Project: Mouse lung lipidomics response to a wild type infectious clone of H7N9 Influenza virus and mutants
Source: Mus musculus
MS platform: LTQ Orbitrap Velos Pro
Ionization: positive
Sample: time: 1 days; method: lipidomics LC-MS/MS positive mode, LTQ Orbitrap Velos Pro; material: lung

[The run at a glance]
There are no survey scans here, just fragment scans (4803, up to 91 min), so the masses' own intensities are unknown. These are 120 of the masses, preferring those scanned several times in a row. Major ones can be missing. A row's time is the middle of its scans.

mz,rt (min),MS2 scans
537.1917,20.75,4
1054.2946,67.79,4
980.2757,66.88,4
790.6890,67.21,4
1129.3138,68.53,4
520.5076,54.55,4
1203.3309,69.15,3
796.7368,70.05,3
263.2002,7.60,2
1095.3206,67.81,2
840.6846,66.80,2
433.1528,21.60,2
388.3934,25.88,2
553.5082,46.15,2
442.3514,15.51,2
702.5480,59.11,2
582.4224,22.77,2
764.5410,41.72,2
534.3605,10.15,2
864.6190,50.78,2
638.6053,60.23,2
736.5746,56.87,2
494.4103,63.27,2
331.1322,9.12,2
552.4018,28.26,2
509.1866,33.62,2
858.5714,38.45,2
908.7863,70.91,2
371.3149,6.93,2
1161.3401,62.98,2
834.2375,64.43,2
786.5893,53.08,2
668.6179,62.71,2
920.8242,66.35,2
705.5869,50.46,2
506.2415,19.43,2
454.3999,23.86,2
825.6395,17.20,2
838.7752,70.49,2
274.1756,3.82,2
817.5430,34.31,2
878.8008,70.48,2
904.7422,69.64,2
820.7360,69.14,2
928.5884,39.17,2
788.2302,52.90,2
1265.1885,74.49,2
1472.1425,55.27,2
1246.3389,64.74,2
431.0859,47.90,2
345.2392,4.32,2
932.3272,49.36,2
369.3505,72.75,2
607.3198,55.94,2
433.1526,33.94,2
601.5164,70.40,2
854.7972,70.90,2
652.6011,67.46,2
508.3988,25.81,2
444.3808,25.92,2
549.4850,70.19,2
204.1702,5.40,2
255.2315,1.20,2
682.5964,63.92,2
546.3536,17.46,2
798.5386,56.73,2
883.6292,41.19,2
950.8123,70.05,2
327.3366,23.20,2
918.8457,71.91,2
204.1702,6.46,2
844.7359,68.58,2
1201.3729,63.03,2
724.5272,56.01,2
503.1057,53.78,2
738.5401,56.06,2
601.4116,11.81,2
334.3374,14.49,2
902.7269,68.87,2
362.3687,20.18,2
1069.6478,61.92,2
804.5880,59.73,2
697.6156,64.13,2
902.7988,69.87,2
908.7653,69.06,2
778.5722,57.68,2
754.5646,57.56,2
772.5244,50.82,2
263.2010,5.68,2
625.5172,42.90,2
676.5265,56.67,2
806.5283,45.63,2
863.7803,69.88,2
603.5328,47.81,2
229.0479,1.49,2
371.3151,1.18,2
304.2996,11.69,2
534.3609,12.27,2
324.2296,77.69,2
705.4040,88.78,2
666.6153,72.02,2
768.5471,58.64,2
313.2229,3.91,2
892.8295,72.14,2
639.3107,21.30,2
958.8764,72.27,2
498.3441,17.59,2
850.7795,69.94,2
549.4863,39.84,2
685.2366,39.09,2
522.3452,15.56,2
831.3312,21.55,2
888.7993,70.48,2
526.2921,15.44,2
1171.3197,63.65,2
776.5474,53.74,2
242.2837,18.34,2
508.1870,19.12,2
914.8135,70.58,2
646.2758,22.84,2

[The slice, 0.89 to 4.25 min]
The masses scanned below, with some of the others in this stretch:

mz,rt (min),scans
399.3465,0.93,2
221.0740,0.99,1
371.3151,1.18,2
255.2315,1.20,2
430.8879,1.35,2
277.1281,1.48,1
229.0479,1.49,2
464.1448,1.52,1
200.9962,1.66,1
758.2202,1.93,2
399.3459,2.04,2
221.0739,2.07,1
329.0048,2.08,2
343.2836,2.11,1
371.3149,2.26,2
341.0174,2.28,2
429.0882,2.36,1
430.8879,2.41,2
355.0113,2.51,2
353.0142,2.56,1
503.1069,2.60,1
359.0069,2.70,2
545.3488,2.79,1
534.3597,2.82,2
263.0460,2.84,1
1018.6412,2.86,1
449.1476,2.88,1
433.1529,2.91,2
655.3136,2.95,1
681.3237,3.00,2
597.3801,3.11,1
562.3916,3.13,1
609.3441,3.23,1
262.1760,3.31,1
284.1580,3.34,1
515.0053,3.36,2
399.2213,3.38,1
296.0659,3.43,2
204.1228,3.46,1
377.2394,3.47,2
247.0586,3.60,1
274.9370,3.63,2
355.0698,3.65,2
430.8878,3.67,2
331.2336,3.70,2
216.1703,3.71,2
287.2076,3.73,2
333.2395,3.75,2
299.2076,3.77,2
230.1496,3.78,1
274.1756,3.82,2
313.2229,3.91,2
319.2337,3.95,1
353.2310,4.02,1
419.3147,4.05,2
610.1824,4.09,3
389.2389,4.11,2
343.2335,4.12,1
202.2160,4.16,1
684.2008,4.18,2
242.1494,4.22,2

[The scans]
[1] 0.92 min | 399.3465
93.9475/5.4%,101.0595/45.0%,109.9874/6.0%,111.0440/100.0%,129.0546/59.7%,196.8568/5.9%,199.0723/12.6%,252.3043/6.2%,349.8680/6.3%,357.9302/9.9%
C24H47O4+; most likely C24H46O4 as [M+H]+. No structure assigned. Likely class: Fatty Acyls.
Annotated peaks:
129.0546 C6H9O3+
111.0440 C6H7O2+
101.0595 C5H9O2+
Possible structures for C24H46O4 [M+H]+ (probability):
bis(7-methyloctyl) hexanedioate, CC(C)CCCCCCOC(=O)CCCCC(=O)OCCCCCCC(C)C (0.16)
6-octadecoxy-6-oxohexanoic acid, CCCCCCCCCCCCCCCCCCOC(=O)CCCCC(=O)O (0.04)
other (0.80)

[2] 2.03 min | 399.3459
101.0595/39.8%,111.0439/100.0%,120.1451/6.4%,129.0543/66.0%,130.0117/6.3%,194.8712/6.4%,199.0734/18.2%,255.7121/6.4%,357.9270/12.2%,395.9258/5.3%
C24H47O4+; most likely C24H46O4 as [M+H]+. No structure assigned. Likely class: Fatty Acyls.
Annotated peaks:
129.0543 C6H9O3+
111.0439 C6H7O2+
101.0595 C5H9O2+
Possible structures for C24H46O4 [M+H]+ (probability):
bis(7-methyloctyl) hexanedioate, CC(C)CCCCCCOC(=O)CCCCC(=O)OCCCCCCC(C)C (0.16)
6-octadecoxy-6-oxohexanoic acid, CCCCCCCCCCCCCCCCCCOC(=O)CCCCC(=O)O (0.04)
other (0.80)

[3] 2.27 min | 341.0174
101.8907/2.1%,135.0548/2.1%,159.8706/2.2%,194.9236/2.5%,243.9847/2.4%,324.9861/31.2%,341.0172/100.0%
Reads as inorganic or metal-containing ion.

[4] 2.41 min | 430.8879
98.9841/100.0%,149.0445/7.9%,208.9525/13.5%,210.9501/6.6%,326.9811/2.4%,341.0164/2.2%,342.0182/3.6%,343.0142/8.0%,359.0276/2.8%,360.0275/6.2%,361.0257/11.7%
Reads as inorganic or metal-containing ion.

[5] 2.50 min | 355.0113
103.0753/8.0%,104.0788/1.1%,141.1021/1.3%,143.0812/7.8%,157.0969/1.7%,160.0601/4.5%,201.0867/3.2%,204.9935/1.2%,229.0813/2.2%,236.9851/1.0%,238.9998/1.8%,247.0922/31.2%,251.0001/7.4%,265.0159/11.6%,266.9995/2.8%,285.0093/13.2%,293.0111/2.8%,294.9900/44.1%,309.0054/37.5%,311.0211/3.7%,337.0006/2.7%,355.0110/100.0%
Precursor loses CH2O2 to 309.0054, C2H4O2 to 294.9900. Low-mass fragments fit 143.0812 C6H11N2O2+, 103.0753 C5H11O2+. Formula: undetermined. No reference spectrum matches.

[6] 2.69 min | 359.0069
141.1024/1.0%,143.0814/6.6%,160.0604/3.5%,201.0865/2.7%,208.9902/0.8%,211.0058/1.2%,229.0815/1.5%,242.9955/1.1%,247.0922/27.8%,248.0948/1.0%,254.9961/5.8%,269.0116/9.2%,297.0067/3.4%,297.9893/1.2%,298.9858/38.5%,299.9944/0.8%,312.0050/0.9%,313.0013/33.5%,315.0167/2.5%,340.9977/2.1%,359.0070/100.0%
Precursor loses CH2O2 to 313.0013, C2H4O2 to 298.9858. Low-mass fragments fit 143.0814 C6H11N2O2+. Formula: undetermined. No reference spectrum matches.

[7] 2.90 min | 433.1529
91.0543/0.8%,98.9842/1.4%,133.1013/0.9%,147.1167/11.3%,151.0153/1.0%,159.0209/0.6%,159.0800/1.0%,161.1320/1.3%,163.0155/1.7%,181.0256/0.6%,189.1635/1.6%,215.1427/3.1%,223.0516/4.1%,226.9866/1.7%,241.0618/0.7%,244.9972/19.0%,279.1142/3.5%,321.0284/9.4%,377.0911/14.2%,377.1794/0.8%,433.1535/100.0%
Precursor loses C4H8 to 377.0911. Low-mass fragments fit 161.1320 C12H17+, 147.1167 C11H15+. Formula candidates: C19H31O7P2+, score 0.23. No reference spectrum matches.

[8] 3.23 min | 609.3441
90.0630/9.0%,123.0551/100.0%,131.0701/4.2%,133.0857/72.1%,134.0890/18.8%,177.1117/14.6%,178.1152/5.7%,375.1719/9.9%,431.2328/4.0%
Low-mass fragments fit 133.0857 C6H13O3+, 123.0551 C6H7N2O+. Often a marker: 133.0857 (polyethylene glycol unit); isomers are possible. Formula: undetermined. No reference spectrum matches.

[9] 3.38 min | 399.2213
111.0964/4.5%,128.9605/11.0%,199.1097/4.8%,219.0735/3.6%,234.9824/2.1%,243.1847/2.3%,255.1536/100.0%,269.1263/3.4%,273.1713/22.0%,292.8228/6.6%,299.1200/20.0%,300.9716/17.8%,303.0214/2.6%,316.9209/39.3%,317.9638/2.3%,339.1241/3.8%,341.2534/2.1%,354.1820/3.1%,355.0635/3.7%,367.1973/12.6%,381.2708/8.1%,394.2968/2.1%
Tentative composition C16H32N4NaO6+. This ion alone may not settle the call.

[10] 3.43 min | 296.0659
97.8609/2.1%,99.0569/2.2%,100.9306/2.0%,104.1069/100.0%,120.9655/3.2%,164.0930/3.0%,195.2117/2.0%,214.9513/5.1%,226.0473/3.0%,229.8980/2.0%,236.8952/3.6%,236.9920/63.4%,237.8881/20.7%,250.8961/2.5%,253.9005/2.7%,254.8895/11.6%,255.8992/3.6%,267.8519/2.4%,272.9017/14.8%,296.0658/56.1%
Precursor loses C3H9N to 236.9920. Low-mass fragments fit 104.1069 C5H14NO+. Often a marker: 104.1069 (choline); isomers are possible. Formula: undetermined. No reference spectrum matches.

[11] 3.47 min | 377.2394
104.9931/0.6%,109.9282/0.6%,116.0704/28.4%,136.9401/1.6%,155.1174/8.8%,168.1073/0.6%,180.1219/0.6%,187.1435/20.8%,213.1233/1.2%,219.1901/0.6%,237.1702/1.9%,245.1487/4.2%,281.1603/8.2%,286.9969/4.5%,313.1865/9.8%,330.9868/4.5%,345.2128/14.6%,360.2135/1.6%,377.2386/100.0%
Tentatively COC(=O)NCCCNCCCCN(CCCNC(=O)OC)C(=O)OC (C16H32N4O6, [M+H]+).
Annotated peaks:
377.2386 precursor
360.2135 C16H30N3O6+ (NH3 lost)
345.2128 C15H29N4O5+ (CH4O lost)
313.1865 C14H25N4O4+
281.1603 C13H21N4O3+
245.1487 C11H21N2O4+
237.1702 C11H25O5+
213.1233 C10H17N2O3+
187.1435 C9H19N2O2+
155.1174 C8H15N2O+
116.0704 C5H10NO2+
Possible structures for C16H32N4O6 [M+H]+ (probability):
COC(=O)NCCCNCCCCN(CCCNC(=O)OC)C(=O)OC (0.69)
other (0.31)

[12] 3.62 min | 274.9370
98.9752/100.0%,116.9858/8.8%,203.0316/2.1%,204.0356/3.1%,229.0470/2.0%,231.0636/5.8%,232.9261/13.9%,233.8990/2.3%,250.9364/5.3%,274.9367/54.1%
Reads as inorganic or metal-containing ion.

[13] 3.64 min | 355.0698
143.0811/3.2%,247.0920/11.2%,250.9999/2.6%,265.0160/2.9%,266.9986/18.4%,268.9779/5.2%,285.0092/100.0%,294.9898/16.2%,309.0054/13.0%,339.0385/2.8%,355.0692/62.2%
Reads as siloxane background ion.

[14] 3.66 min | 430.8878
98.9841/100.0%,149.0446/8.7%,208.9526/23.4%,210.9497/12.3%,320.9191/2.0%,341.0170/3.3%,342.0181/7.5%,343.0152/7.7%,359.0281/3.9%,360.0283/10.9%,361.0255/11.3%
Reads as inorganic or metal-containing ion.

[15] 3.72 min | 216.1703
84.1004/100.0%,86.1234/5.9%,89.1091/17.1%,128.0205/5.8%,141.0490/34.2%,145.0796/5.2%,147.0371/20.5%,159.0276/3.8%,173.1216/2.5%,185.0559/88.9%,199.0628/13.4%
Composition C10H22N3O2+; not identified further. This scan alone may not settle the call. Much of the strong signal is not assigned to this ion.

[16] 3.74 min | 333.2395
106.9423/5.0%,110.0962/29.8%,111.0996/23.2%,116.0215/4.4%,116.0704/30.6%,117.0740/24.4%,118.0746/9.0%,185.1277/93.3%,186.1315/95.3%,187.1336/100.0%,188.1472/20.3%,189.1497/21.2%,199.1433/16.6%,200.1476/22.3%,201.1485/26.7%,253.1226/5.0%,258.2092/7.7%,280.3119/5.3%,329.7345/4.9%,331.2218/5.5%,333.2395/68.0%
Low-mass fragments fit 116.0704 C5H10NO2+, 110.0962 C7H12N+. Formula: undetermined. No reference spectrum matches.

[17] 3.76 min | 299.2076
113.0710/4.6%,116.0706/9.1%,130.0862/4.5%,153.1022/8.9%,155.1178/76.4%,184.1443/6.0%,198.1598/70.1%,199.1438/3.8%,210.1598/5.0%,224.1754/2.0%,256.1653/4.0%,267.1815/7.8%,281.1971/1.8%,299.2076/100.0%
Precursor loses CH4O to 267.1815. Formula candidates: C14H27N4O3+, score 0.74. If right, neutral C14H26N4O3, [M+H]+. Under C14H27N4O3+: assigned product ions: 267.1815 C13H23N4O2+, 256.1653 C12H22N3O3+, 210.1598 C11H20N3O+, 199.1438 C10H19N2O2+, 198.1598 C10H20N3O+, 184.1443 C9H18N3O+, 155.1178 C8H15N2O+, 153.1022 C8H13N2O+, 130.0862 C6H12NO2+, 116.0706 C5H10NO2+, 113.0710 C5H9N2O+. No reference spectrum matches.

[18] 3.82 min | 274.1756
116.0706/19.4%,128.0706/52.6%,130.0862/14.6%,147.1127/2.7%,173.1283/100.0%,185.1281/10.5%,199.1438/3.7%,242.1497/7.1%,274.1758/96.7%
Tentative composition C12H24N3O4+.
Annotated peaks:
274.1758 precursor
242.1497 C11H20N3O3+ (CH4O lost)
185.1281 C9H17N2O2+ (C3H7NO2 lost)
173.1283 C8H17N2O2+
130.0862 C6H12NO2+
128.0706 C6H10NO2+
116.0706 C5H10NO2+

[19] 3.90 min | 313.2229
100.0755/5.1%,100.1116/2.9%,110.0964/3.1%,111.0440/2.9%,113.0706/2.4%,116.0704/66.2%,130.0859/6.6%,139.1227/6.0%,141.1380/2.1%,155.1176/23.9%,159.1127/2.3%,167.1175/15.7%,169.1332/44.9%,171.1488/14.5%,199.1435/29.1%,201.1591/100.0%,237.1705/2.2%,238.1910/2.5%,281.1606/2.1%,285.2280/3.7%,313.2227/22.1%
Low-mass fragments fit 139.1227 C8H15N2+, 116.0704 C5H10NO2+, 100.0755 C5H10NO+. Formula candidates: C15H29N4O3+, score 0.44. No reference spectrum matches.

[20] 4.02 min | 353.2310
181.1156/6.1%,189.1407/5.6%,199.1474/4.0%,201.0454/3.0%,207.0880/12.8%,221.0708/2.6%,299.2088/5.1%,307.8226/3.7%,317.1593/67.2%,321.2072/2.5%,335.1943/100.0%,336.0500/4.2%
Composition C20H33O5+; not identified further. This scan alone may not settle the call. Much of the strong signal is not assigned to this ion.

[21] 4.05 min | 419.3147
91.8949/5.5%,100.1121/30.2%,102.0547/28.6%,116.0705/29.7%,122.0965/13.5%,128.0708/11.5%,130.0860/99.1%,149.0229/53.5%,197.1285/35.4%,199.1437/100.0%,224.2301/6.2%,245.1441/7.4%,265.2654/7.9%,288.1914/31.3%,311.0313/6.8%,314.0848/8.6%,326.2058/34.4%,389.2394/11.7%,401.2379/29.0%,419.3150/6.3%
Low-mass fragments fit 128.0708 C6H10NO2+, 122.0965 C8H12N+, 116.0705 C5H10NO2+, 102.0547 C4H8NO2+, 100.1121 C6H14N+. Formula: undetermined. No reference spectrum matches.

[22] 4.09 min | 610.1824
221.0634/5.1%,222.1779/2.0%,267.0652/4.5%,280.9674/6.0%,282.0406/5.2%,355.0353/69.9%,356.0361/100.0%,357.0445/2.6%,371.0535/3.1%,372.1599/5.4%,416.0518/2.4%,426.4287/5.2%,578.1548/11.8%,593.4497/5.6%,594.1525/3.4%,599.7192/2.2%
Reads as siloxane background ion. This scan alone may not settle the call.

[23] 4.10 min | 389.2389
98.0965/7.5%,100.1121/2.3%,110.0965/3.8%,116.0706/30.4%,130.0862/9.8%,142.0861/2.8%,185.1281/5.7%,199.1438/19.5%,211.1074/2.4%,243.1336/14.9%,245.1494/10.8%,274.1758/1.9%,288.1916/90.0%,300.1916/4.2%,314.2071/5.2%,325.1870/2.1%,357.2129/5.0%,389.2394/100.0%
Low-mass fragments fit 130.0862 C6H12NO2+, 116.0706 C5H10NO2+, 98.0965 C6H12N+. Formula candidates: C17H33N4O6+, score 0.28. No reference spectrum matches.

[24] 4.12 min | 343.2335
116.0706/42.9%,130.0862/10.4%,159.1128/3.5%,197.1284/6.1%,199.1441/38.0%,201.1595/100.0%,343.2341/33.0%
Formula candidates: C16H31N4O4+, score 0.69. If right, neutral C16H30N4O4, [M+H]+. Under C16H31N4O4+: assigned product ions: 201.1595 C10H21N2O2+, 199.1441 C10H19N2O2+, 197.1284 C10H17N2O2+, 130.0862 C6H12NO2+, 116.0706 C5H10NO2+. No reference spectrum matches.

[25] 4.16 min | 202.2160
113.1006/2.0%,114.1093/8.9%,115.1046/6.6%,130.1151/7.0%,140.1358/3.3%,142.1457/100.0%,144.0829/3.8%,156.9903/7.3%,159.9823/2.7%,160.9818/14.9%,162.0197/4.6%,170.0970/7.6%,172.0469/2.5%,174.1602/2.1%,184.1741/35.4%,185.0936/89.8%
Tentative composition C12H28NO+. Much of the strong signal is not assigned to this ion.

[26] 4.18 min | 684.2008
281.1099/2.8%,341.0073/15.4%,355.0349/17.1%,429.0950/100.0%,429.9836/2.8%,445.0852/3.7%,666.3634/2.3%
Reads as siloxane background ion. This scan alone may not settle the call.

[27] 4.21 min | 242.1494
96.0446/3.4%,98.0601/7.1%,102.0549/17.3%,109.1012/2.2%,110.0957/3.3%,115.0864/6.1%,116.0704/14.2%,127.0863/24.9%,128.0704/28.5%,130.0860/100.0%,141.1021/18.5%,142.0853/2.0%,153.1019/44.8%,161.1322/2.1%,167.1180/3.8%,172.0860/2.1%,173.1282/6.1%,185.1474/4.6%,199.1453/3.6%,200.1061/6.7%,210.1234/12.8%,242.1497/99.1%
Precursor loses CH4O to 210.1234. Formula candidates: C11H20N3O3+, score 0.63. If right, neutral C11H19N3O3, [M+H]+. Under C11H20N3O3+: assigned ions: 210.1234 C10H16N3O2+, 173.1282 C8H17N2O2+, 153.1019 C8H13N2O+, 141.1021 C7H13N2O+, 130.0860 C6H12NO2+, 128.0704 C6H10NO2+, 127.0863 C6H11N2O+, 116.0704 C5H10NO2+, 115.0864 C5H11N2O+, 102.0549 C4H8NO2+, 98.0601 C5H8NO+. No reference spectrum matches.

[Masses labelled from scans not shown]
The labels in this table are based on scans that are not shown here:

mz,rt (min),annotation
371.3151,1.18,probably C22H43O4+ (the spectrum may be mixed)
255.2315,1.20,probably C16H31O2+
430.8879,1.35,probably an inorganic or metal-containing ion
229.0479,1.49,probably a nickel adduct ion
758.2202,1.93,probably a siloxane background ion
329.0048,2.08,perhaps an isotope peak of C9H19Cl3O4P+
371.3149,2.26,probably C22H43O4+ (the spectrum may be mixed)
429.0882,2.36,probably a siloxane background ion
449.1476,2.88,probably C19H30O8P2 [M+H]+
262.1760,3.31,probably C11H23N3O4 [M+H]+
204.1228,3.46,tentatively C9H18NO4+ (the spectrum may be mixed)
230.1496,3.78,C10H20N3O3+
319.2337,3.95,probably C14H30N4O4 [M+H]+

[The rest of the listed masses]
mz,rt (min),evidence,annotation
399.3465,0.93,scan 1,probably C24H46O4 [M+H]+
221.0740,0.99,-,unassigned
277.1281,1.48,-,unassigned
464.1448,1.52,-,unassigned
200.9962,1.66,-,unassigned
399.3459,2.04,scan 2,probably C24H46O4 [M+H]+
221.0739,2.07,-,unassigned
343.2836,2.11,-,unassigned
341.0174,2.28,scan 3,probably an inorganic or metal-containing ion
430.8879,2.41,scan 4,probably an inorganic or metal-containing ion
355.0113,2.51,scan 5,unassigned
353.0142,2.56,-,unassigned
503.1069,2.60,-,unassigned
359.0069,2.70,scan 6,unassigned
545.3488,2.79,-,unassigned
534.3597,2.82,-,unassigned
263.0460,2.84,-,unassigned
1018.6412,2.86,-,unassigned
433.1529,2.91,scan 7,unassigned
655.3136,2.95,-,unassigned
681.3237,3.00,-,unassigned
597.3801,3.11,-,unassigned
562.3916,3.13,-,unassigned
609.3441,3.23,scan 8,unassigned
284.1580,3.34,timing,probably [M+Na]+ of the molecule that gives 262.1760 (C11H23N3O4)
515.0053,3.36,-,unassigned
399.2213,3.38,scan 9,tentatively C16H32N4NaO6+
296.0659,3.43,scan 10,unassigned
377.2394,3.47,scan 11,"tentatively COC(=O)NCCCNCCCCN(CCCNC(=O)OC)C(=O)OC, C16H32N4O6 [M+H]+"
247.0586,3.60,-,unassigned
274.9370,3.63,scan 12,probably an inorganic or metal-containing ion
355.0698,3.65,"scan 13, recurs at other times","probably a siloxane background ion (perhaps background, or a peak's tail)"
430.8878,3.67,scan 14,probably an inorganic or metal-containing ion
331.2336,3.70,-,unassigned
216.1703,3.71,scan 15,probably C10H22N3O2+ (the spectrum may be mixed)
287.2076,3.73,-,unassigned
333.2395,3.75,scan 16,unassigned
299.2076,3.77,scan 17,unassigned
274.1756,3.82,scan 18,tentatively C12H24N3O4+
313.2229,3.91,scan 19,unassigned
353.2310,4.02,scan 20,probably C20H33O5+ (the spectrum may be mixed)
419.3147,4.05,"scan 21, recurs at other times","unassigned (perhaps background, or a peak's tail)"
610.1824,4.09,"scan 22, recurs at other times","probably a siloxane background ion (perhaps background, or a peak's tail)"
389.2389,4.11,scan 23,unassigned
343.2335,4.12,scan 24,unassigned
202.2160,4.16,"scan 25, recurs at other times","tentatively C12H28NO+ (the spectrum may be mixed) (perhaps background, or a peak's tail)"
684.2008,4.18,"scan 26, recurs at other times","probably a siloxane background ion (perhaps background, or a peak's tail)"
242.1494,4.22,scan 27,unassigned

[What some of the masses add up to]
- At 3.31 min, 2 masses probably come from one molecule, C11H23N3O4: 262.1760 [M+H]+ and 284.1580 [M+Na]+.